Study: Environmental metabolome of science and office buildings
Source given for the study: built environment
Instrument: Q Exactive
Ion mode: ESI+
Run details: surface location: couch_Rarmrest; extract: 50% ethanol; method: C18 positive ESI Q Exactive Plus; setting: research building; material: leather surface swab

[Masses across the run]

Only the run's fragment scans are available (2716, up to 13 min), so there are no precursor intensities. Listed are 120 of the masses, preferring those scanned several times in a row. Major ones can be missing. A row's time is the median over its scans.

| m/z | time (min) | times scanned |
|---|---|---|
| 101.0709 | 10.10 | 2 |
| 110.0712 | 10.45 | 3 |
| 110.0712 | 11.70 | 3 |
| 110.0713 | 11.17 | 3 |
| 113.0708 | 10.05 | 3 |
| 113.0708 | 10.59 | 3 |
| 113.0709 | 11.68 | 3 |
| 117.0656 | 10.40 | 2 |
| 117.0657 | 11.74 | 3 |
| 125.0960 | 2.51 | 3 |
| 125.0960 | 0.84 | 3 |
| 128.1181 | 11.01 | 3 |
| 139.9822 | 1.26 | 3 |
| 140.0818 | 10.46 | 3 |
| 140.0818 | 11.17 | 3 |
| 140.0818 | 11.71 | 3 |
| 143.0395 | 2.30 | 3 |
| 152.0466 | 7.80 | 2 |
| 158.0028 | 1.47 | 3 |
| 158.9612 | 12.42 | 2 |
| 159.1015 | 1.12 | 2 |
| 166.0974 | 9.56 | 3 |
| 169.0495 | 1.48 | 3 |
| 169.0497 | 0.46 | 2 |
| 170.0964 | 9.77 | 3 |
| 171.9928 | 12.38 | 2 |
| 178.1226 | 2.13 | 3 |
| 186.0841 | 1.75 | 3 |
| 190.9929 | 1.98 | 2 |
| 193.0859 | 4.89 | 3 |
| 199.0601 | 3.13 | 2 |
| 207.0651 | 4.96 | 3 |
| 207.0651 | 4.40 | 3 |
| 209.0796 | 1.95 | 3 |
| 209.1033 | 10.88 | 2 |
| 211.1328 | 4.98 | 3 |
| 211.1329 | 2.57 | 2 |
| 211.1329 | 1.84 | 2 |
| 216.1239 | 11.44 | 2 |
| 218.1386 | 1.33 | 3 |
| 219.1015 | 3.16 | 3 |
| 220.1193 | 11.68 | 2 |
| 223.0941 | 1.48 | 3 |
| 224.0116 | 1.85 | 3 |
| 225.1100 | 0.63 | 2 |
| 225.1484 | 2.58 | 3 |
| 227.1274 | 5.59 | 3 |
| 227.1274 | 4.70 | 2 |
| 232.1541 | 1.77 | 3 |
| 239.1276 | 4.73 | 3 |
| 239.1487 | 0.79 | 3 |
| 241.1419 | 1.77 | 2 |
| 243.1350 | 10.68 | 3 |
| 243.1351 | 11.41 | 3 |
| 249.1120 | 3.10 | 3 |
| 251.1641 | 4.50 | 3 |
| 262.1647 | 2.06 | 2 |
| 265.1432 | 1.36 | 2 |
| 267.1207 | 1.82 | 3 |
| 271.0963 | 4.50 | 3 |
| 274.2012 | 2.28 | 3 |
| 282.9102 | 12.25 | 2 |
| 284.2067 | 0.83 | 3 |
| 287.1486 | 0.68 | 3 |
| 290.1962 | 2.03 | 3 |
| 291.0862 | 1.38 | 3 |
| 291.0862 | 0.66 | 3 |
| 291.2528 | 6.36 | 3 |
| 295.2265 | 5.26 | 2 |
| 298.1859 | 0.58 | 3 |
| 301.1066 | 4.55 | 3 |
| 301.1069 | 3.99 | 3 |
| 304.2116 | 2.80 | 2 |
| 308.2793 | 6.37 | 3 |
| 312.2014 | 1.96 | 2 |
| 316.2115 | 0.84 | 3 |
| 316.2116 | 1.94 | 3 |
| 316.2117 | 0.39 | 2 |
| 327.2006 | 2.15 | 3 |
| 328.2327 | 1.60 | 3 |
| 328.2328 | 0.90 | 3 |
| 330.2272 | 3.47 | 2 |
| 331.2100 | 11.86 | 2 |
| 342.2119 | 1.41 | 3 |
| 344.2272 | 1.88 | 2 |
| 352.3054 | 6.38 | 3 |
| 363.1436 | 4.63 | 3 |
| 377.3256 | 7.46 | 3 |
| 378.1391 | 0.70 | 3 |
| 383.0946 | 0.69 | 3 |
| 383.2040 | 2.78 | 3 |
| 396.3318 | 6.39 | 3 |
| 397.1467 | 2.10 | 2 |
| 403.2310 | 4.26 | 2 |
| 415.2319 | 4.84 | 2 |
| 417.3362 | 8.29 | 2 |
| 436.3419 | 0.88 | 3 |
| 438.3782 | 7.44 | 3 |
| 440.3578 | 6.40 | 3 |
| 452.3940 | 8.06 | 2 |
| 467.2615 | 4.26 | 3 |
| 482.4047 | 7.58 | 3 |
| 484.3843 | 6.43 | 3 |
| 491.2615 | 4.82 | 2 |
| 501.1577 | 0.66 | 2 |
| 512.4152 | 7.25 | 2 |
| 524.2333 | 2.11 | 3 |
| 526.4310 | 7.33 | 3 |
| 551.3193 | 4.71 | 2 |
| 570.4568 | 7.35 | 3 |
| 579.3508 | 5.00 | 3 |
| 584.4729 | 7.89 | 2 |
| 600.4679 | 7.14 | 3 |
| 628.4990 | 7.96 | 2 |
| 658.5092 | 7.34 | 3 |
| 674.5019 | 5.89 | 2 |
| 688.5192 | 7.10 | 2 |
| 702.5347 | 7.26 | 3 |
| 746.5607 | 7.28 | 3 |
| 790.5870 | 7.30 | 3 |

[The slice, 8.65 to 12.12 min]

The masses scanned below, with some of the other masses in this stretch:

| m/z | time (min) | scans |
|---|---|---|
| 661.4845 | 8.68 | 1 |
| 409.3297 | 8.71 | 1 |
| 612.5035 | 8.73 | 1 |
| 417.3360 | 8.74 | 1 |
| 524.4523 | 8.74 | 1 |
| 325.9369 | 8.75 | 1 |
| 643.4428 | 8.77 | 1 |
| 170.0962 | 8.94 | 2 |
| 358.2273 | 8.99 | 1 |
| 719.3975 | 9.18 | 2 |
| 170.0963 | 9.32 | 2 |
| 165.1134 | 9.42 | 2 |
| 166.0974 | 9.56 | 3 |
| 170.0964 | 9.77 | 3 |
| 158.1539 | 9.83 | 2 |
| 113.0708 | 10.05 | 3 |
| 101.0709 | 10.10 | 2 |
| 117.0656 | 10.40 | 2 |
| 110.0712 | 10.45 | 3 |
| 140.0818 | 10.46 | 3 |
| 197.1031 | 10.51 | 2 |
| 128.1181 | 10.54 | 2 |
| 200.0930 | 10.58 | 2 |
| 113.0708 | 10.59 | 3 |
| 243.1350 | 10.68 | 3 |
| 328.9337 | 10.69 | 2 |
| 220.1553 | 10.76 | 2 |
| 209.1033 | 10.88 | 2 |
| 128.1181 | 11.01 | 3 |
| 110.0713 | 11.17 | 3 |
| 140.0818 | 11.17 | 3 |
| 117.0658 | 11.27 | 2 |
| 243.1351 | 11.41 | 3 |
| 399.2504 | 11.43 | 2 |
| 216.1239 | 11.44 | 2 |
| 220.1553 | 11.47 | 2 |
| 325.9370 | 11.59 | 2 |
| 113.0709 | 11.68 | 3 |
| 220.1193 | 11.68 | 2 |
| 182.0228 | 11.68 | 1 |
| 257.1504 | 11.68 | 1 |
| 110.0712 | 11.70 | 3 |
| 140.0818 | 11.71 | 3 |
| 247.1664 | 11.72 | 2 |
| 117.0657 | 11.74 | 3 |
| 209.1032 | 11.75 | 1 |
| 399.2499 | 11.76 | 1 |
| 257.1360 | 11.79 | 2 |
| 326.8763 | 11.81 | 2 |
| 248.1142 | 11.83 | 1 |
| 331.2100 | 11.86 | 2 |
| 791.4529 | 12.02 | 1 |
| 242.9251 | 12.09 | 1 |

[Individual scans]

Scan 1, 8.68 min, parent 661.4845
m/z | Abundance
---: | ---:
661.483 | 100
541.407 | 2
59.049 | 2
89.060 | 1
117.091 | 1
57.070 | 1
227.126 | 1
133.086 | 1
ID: Likely formula C34H70O10 ([M+Na]+, ion C34H70NaO10+). This ion alone may not settle the call. Estimated probability 0.76.
Fragment ions:
661.483: C34H70NaO10+ precursor
541.407: C29H58NaO7+
117.091: C6H13O2+
59.049: C3H7O+
57.070: C4H9+

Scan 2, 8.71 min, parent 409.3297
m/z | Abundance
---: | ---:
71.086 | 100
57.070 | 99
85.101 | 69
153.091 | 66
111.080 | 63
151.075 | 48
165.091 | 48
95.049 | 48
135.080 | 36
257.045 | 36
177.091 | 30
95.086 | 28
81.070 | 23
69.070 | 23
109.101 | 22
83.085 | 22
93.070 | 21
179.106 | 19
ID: Low-mass fragments fit 135.080 C9H11O+, 111.080 C7H11O+, 109.101 C8H13+, 95.086 C7H11+, 95.049 C6H7O+, 93.070 C7H9+, 85.101 C6H13+, 83.085 C6H11+, 81.070 C6H9+, 71.086 C5H11+, 69.070 C5H9+, 57.070 C4H9+. Ranked ion formulas (unconfirmed): C25H45O4+, score 0.38.

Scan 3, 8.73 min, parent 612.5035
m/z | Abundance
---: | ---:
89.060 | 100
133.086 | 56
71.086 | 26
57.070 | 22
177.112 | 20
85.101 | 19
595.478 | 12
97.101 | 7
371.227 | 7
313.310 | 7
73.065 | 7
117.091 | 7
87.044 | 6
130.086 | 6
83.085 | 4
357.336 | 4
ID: Tentatively CCCCCCCCCCCCOCCOCCOCCOCCOCCOCCOCCOCCOCCCC or a related isomer (C32H66O9, [M+NH4]+). Estimated probability 0.63. Likely class: Organooxygen compounds.
Fragment ions:
595.478: C32H67O9+
371.227: C16H35O9+
313.310: C20H41O2+
117.091: C6H13O2+
97.101: C7H13+
87.044: C4H7O2+
85.101: C6H13+
83.085: C6H11+
73.065: C4H9O+
71.086: C5H11+
57.070: C4H9+

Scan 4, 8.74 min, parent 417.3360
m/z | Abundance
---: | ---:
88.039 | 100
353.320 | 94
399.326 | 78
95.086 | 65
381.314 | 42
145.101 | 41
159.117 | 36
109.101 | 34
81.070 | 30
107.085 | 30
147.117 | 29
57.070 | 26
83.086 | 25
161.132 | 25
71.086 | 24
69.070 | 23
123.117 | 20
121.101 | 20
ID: Likely formula C27H44O3 ([M+H]+, ion C27H45O3+). Estimated probability 0.89. Likely class: Steroids and steroid derivatives.
Fragment ions:
399.326: C27H43O2+
381.314: C27H41O+
353.320: C26H41+
161.132: C12H17+
159.117: C12H15+
147.117: C11H15+
145.101: C11H13+
123.117: C9H15+
121.101: C9H13+
109.101: C8H13+
107.085: C8H11+
95.086: C7H11+
83.086: C6H11+
81.070: C6H9+
71.086: C5H11+
69.070: C5H9+
57.070: C4H9+

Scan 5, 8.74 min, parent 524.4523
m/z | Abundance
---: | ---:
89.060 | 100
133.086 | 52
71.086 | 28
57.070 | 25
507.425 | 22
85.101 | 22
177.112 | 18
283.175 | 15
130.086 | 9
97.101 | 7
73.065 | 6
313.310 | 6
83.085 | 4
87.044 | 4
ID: Tentatively CCCCCCCCCCCCCCCCOCCOCCOCCOCCOCCOCCO or a related isomer (C28H58O7, [M+NH4]+). Estimated probability 0.64. Likely class: Organooxygen compounds.
Fragment ions:
507.425: C28H59O7+
283.175: C12H27O7+
97.101: C7H13+
87.044: C4H7O2+
85.101: C6H13+
83.085: C6H11+
73.065: C4H9O+
71.086: C5H11+
57.070: C4H9+

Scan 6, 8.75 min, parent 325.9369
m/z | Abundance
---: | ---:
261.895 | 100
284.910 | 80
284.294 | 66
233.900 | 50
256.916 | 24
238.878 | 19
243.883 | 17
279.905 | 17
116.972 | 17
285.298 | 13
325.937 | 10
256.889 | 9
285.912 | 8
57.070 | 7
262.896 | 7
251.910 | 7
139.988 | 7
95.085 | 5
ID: Likely inorganic or metal-containing ion. Estimated probability 0.80.

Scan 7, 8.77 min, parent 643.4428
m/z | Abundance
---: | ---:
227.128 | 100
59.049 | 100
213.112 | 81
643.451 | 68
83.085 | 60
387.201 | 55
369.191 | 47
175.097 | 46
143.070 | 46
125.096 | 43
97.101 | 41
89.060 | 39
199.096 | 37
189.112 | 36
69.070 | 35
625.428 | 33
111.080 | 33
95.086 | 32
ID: Ranked ion formulas (unconfirmed): C35H63O10+, score 0.67. Top candidate: [M+H]+ of C35H62O10. If C35H63O10+: fragments: 387.201 C19H31O8+, 369.191 C19H29O7+, 227.128 C12H19O4+, 213.112 C11H17O4+, 199.096 C10H15O4+, 189.112 C9H17O4+, 175.097 C8H15O4+, 143.070 C7H11O3+, 125.096 C8H13O+, 111.080 C7H11O+, 97.101 C7H13+, 95.086 C7H11+, 83.085 C6H11+, 69.070 C5H9+, 59.049 C3H7O+.

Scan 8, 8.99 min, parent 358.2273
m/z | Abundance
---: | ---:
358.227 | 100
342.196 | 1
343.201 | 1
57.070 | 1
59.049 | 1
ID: Best ion formula, uncertain: C24H28N3+. Estimated probability 0.77.
Fragment ions:
358.227: C24H28N3+ precursor
342.196: C23H24N3+
57.070: C4H9+

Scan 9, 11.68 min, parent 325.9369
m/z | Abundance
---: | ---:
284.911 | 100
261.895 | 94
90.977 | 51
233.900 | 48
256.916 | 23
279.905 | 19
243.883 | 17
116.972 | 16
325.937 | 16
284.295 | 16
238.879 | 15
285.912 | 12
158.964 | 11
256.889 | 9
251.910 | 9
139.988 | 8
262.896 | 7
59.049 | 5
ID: Likely inorganic or metal-containing ion. Estimated probability 0.80.

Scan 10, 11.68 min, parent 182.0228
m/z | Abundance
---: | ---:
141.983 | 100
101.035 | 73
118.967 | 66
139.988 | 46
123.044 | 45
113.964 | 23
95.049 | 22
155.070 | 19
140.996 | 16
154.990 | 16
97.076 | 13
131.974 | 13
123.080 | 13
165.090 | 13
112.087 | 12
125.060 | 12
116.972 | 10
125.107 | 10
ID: Low-mass fragments fit 101.035 C3H5N2O2+.

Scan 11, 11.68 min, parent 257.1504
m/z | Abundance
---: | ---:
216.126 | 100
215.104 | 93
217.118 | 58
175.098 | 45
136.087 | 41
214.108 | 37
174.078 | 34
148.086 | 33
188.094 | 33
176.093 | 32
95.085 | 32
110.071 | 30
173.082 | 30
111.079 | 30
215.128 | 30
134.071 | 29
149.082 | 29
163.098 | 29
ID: Best ion formula, uncertain: C13H17N6+. This ion alone may not settle the call. Estimated probability 0.89.
Fragment ions:
215.128: C12H15N4+
215.104: C10H11N6+
214.108: C11H12N5+
188.094: C9H10N5+
176.093: C8H10N5+
175.098: C9H11N4+
174.078: C8H8N5+
173.082: C9H9N4+
163.098: C8H11N4+
149.082: C7H9N4+
148.086: C8H10N3+
136.087: C7H10N3+
134.071: C7H8N3+
110.071: C5H8N3+
95.085: C7H11+

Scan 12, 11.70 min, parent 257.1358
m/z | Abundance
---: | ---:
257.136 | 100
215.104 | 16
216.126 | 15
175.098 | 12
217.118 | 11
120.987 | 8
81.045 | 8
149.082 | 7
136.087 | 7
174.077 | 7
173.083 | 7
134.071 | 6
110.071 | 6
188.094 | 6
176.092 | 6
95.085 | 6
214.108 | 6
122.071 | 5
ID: Low-mass fragments fit 149.082 C7H9N4+, 136.087 C7H10N3+, 134.071 C7H8N3+, 122.071 C6H8N3+, 110.071 C5H8N3+, 95.085 C7H11+, 81.045 C4H5N2+.

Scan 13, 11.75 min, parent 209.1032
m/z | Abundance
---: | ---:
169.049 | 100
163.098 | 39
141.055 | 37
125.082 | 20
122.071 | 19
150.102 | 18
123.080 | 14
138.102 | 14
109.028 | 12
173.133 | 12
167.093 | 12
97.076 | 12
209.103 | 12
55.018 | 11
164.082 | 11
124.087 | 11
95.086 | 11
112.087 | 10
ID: Best ion formula, uncertain: C9H13N4O2+. A better scan would help confirm this. Estimated probability 0.76.
Fragment ions:
209.103: C9H13N4O2+ precursor
167.093: C7H11N4O+
164.082: C8H10N3O+
163.098: C8H11N4+
150.102: C8H12N3+
138.102: C7H12N3+
125.082: C5H9N4+
124.087: C6H10N3+
122.071: C6H8N3+
112.087: C5H10N3+
109.028: C6H5O2+
97.076: C5H9N2+
95.086: C7H11+
55.018: C3H3O+

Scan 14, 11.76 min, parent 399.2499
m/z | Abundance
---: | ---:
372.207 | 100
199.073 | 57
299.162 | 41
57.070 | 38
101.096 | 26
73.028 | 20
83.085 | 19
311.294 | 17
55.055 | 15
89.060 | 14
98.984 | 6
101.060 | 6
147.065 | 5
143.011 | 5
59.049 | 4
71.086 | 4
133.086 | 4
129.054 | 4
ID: [M+H]+ of C18H39O7P: Tri(butoxyethyl)phosphate, CCCCOCCOP(=O)(OCCOCCCC)OCCOCCCC. Estimated probability 0.94. Likely class: Organic phosphoric acids and derivatives.
Fragment ions:
299.162: C12H28O6P+ (*OP(=O)(OCCOCCCC)OCCOCCCC)
199.073: C6H16O5P+
147.065: C6H11O4+
143.011: C2H8O5P+
133.086: C6H13O3+
129.054: C6H9O3+
101.096: C6H13O+ (*CCOCCCC)
101.060: C5H9O2+
98.984: H4O4P+
89.060: C4H9O2+
83.085: C6H11+
73.028: C3H5O2+
71.086: C5H11+
59.049: C3H7O+
57.070: C4H9+ (*CCCC)
55.055: C4H7+
Structure candidates for C18H39O7P [M+H]+, most likely first:
Tri(butoxyethyl)phosphate, CCCCOCCOP(=O)(OCCOCCCC)OCCOCCCC: 0.94
not listed: 0.06

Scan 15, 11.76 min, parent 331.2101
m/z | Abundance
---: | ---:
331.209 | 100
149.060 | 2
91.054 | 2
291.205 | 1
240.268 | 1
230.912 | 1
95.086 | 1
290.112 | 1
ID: Low-mass fragments fit 95.086 C7H11+, 91.054 C7H7+.

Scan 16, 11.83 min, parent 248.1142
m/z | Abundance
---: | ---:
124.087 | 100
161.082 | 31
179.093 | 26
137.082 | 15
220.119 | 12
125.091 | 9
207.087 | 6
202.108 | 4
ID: Best ion formula, uncertain: C11H14N5O2+. Estimated probability 0.61.
Fragment ions:
220.119: C10H14N5O+
207.087: C9H11N4O2+
202.108: C10H12N5+
179.093: C8H11N4O+
161.082: C8H9N4+
137.082: C6H9N4+
124.087: C6H10N3+

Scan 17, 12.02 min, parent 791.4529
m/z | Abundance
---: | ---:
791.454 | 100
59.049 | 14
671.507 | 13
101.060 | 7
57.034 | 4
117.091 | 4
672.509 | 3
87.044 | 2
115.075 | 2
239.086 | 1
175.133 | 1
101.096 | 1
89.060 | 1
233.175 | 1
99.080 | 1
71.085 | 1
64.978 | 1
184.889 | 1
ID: Low-mass fragments fit 117.091 C6H13O2+, 115.075 C6H11O2+, 101.096 C6H13O+, 101.060 C5H9O2+, 89.060 C4H9O2+, 87.044 C4H7O2+, 59.049 C3H7O+, 57.034 C3H5O+.

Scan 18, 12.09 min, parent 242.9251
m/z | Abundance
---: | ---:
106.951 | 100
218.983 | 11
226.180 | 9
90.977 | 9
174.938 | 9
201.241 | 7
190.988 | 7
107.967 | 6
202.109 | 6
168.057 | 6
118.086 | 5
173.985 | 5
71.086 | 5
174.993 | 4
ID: Likely salt cluster ion: C3HO4F3Na2K+. A better scan would help confirm this. Estimated probability 0.95.

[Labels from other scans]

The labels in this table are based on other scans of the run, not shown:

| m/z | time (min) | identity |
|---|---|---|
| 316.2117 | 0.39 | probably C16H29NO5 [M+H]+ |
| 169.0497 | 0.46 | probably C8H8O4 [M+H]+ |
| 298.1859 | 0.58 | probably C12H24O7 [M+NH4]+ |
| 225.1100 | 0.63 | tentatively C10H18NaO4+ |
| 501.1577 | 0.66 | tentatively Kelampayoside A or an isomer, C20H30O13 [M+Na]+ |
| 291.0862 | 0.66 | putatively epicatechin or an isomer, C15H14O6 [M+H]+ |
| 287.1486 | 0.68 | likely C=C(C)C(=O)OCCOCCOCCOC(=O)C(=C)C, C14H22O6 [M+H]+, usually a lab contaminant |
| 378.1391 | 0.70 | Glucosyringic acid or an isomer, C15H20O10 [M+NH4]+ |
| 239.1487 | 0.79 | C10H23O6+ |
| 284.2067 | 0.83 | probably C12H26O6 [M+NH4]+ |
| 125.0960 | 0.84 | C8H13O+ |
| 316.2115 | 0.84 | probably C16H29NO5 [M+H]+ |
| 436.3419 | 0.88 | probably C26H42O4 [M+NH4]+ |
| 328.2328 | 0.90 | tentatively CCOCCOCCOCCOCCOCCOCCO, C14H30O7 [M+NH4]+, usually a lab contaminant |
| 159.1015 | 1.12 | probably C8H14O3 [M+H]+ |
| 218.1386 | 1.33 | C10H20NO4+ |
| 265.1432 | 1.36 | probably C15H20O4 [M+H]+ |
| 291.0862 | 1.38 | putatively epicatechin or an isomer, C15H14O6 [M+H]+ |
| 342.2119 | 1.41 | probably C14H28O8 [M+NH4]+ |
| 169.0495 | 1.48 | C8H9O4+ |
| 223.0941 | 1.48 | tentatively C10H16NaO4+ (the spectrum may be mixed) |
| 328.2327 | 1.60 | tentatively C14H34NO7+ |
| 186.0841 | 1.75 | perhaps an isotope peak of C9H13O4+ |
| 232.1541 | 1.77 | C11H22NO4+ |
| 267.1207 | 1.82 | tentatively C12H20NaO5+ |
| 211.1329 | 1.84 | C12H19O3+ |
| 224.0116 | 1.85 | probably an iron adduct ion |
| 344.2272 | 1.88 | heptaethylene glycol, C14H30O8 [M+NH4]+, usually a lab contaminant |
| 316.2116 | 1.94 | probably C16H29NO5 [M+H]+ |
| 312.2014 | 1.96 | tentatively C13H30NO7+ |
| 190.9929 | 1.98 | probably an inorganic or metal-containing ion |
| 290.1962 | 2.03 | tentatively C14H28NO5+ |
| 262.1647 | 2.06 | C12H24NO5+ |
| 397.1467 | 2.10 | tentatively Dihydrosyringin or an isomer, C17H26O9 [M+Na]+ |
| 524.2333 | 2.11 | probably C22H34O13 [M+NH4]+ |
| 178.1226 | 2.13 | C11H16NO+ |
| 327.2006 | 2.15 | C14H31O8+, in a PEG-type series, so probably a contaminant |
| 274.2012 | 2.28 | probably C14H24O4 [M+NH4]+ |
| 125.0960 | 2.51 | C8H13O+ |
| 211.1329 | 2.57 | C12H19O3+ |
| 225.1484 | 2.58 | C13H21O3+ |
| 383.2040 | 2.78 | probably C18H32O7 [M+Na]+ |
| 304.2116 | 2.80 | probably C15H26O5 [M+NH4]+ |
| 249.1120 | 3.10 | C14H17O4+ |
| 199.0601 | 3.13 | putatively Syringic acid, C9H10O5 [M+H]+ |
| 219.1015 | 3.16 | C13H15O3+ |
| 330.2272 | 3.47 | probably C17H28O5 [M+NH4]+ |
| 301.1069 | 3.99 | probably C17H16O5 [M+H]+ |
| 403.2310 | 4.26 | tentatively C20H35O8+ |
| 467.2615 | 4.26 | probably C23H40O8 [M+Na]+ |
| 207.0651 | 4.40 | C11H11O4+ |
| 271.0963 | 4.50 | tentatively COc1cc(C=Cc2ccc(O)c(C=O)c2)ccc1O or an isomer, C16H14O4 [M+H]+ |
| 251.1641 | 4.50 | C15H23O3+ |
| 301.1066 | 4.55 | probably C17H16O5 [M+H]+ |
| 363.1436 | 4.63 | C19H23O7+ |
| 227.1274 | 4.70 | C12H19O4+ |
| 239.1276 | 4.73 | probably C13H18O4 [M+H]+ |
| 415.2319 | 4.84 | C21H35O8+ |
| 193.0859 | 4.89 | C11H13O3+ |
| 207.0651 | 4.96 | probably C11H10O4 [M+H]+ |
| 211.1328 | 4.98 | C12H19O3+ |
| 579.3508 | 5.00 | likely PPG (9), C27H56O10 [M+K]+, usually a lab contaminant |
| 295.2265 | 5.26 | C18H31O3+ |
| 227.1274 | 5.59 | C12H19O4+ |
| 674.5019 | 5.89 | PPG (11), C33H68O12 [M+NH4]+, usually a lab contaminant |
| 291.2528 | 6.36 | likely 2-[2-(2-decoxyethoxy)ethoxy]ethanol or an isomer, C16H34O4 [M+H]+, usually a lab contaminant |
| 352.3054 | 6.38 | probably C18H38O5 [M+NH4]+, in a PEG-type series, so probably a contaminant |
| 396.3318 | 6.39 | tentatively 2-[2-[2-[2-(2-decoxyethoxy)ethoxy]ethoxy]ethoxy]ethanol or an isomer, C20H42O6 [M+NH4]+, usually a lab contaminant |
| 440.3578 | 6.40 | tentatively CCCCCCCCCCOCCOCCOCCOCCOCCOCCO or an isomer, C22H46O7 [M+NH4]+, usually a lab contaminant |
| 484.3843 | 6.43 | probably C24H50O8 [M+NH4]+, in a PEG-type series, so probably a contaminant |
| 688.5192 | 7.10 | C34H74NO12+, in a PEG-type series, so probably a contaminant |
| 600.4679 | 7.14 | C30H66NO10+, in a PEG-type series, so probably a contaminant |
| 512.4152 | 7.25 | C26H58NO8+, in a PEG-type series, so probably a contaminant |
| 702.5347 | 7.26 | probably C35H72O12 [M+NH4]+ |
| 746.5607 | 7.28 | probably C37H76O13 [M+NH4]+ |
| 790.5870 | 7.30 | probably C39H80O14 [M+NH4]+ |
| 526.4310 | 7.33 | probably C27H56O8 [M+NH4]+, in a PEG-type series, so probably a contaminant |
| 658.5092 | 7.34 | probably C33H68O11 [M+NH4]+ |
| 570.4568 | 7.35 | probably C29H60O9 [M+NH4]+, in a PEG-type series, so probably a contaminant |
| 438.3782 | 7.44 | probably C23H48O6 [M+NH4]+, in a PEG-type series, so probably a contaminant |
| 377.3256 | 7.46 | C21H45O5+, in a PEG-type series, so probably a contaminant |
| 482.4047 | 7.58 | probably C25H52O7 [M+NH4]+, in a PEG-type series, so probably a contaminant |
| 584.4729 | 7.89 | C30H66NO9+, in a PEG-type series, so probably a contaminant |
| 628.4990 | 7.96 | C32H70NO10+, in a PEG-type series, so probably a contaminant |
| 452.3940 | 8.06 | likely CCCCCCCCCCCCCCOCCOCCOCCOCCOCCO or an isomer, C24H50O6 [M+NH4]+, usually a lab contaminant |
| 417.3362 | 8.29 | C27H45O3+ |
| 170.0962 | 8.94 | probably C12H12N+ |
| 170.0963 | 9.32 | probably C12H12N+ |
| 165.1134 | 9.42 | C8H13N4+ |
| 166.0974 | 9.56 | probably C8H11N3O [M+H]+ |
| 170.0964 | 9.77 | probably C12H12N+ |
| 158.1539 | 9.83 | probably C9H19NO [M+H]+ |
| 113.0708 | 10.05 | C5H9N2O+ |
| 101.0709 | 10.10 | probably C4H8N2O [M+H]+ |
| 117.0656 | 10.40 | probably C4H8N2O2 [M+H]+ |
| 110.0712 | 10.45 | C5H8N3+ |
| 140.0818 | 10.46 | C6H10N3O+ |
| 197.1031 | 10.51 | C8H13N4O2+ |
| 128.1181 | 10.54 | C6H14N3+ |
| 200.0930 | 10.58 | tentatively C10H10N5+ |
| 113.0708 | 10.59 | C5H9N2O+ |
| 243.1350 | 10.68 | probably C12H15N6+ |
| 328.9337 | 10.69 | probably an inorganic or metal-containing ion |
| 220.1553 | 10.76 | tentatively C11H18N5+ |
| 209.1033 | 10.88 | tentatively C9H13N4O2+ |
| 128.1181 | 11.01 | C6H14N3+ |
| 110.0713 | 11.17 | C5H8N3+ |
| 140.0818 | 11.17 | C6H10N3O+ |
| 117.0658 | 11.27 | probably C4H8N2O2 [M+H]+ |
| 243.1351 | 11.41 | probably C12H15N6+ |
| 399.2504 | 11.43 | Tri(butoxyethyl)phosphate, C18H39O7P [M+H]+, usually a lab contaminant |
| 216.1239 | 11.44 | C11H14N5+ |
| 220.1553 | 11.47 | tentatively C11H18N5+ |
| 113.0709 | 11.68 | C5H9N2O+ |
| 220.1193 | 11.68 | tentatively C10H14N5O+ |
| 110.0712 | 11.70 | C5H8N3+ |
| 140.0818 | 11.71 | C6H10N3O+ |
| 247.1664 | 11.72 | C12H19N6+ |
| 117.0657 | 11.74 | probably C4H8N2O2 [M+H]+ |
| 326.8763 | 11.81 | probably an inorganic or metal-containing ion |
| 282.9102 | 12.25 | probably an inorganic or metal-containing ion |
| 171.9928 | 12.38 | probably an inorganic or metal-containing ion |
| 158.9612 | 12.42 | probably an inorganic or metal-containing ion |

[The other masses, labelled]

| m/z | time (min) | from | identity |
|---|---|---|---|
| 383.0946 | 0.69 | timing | probably [M+Na]+ of the molecule that gives 378.1391 (Glucosyringic acid or an isomer) |
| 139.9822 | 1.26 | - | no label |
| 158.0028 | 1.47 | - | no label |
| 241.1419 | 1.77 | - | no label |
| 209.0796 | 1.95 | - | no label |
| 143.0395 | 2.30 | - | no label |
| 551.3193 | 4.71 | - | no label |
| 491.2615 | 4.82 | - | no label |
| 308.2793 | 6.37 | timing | probably [M+NH4]+ of the molecule that gives 291.2528 (likely 2-[2-(2-decoxyethoxy)ethoxy]ethanol or an isomer), usually a lab contaminant |
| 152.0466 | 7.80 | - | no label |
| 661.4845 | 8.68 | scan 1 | probably C34H70O10 [M+Na]+ |
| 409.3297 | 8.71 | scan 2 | no label |
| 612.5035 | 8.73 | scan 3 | tentatively CCCCCCCCCCCCOCCOCCOCCOCCOCCOCCOCCOCCOCCCC or an isomer, C32H66O9 [M+NH4]+, usually a lab contaminant |
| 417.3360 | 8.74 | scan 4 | probably C27H44O3 [M+H]+ |
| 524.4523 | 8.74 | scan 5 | tentatively CCCCCCCCCCCCCCCCOCCOCCOCCOCCOCCOCCO or an isomer, C28H58O7 [M+NH4]+, usually a lab contaminant |
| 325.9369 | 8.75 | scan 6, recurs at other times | probably an inorganic or metal-containing ion (perhaps background, or a peak's tail) |
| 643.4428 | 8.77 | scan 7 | no label |
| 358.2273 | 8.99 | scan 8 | tentatively C24H28N3+ |
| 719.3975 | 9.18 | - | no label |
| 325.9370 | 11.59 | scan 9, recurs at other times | probably an inorganic or metal-containing ion (perhaps background, or a peak's tail) |
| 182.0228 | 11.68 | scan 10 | no label |
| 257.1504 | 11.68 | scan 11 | tentatively C13H17N6+ |
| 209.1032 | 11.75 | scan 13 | tentatively C9H13N4O2+ |
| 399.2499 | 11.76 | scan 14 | Tri(butoxyethyl)phosphate, C18H39O7P [M+H]+, usually a lab contaminant |
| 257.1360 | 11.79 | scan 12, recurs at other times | no label (perhaps background, or a peak's tail) |
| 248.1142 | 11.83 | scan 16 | tentatively C11H14N5O2+ |
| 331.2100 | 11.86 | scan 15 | no label |
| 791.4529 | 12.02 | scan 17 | no label |
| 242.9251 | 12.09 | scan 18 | probably a salt cluster ion |

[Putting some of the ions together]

- At 0.70 min, 2 masses probably come from one molecule, Glucosyringic acid or an isomer (C15H20O10): 378.1391 [M+NH4]+ and 383.0946 [M+Na]+.
- At 6.36 min, 2 masses probably come from one molecule, likely 2-[2-(2-decoxyethoxy)ethoxy]ethanol or an isomer (C16H34O4), usually a lab contaminant: 291.2528 [M+H]+ and 308.2793 [M+NH4]+.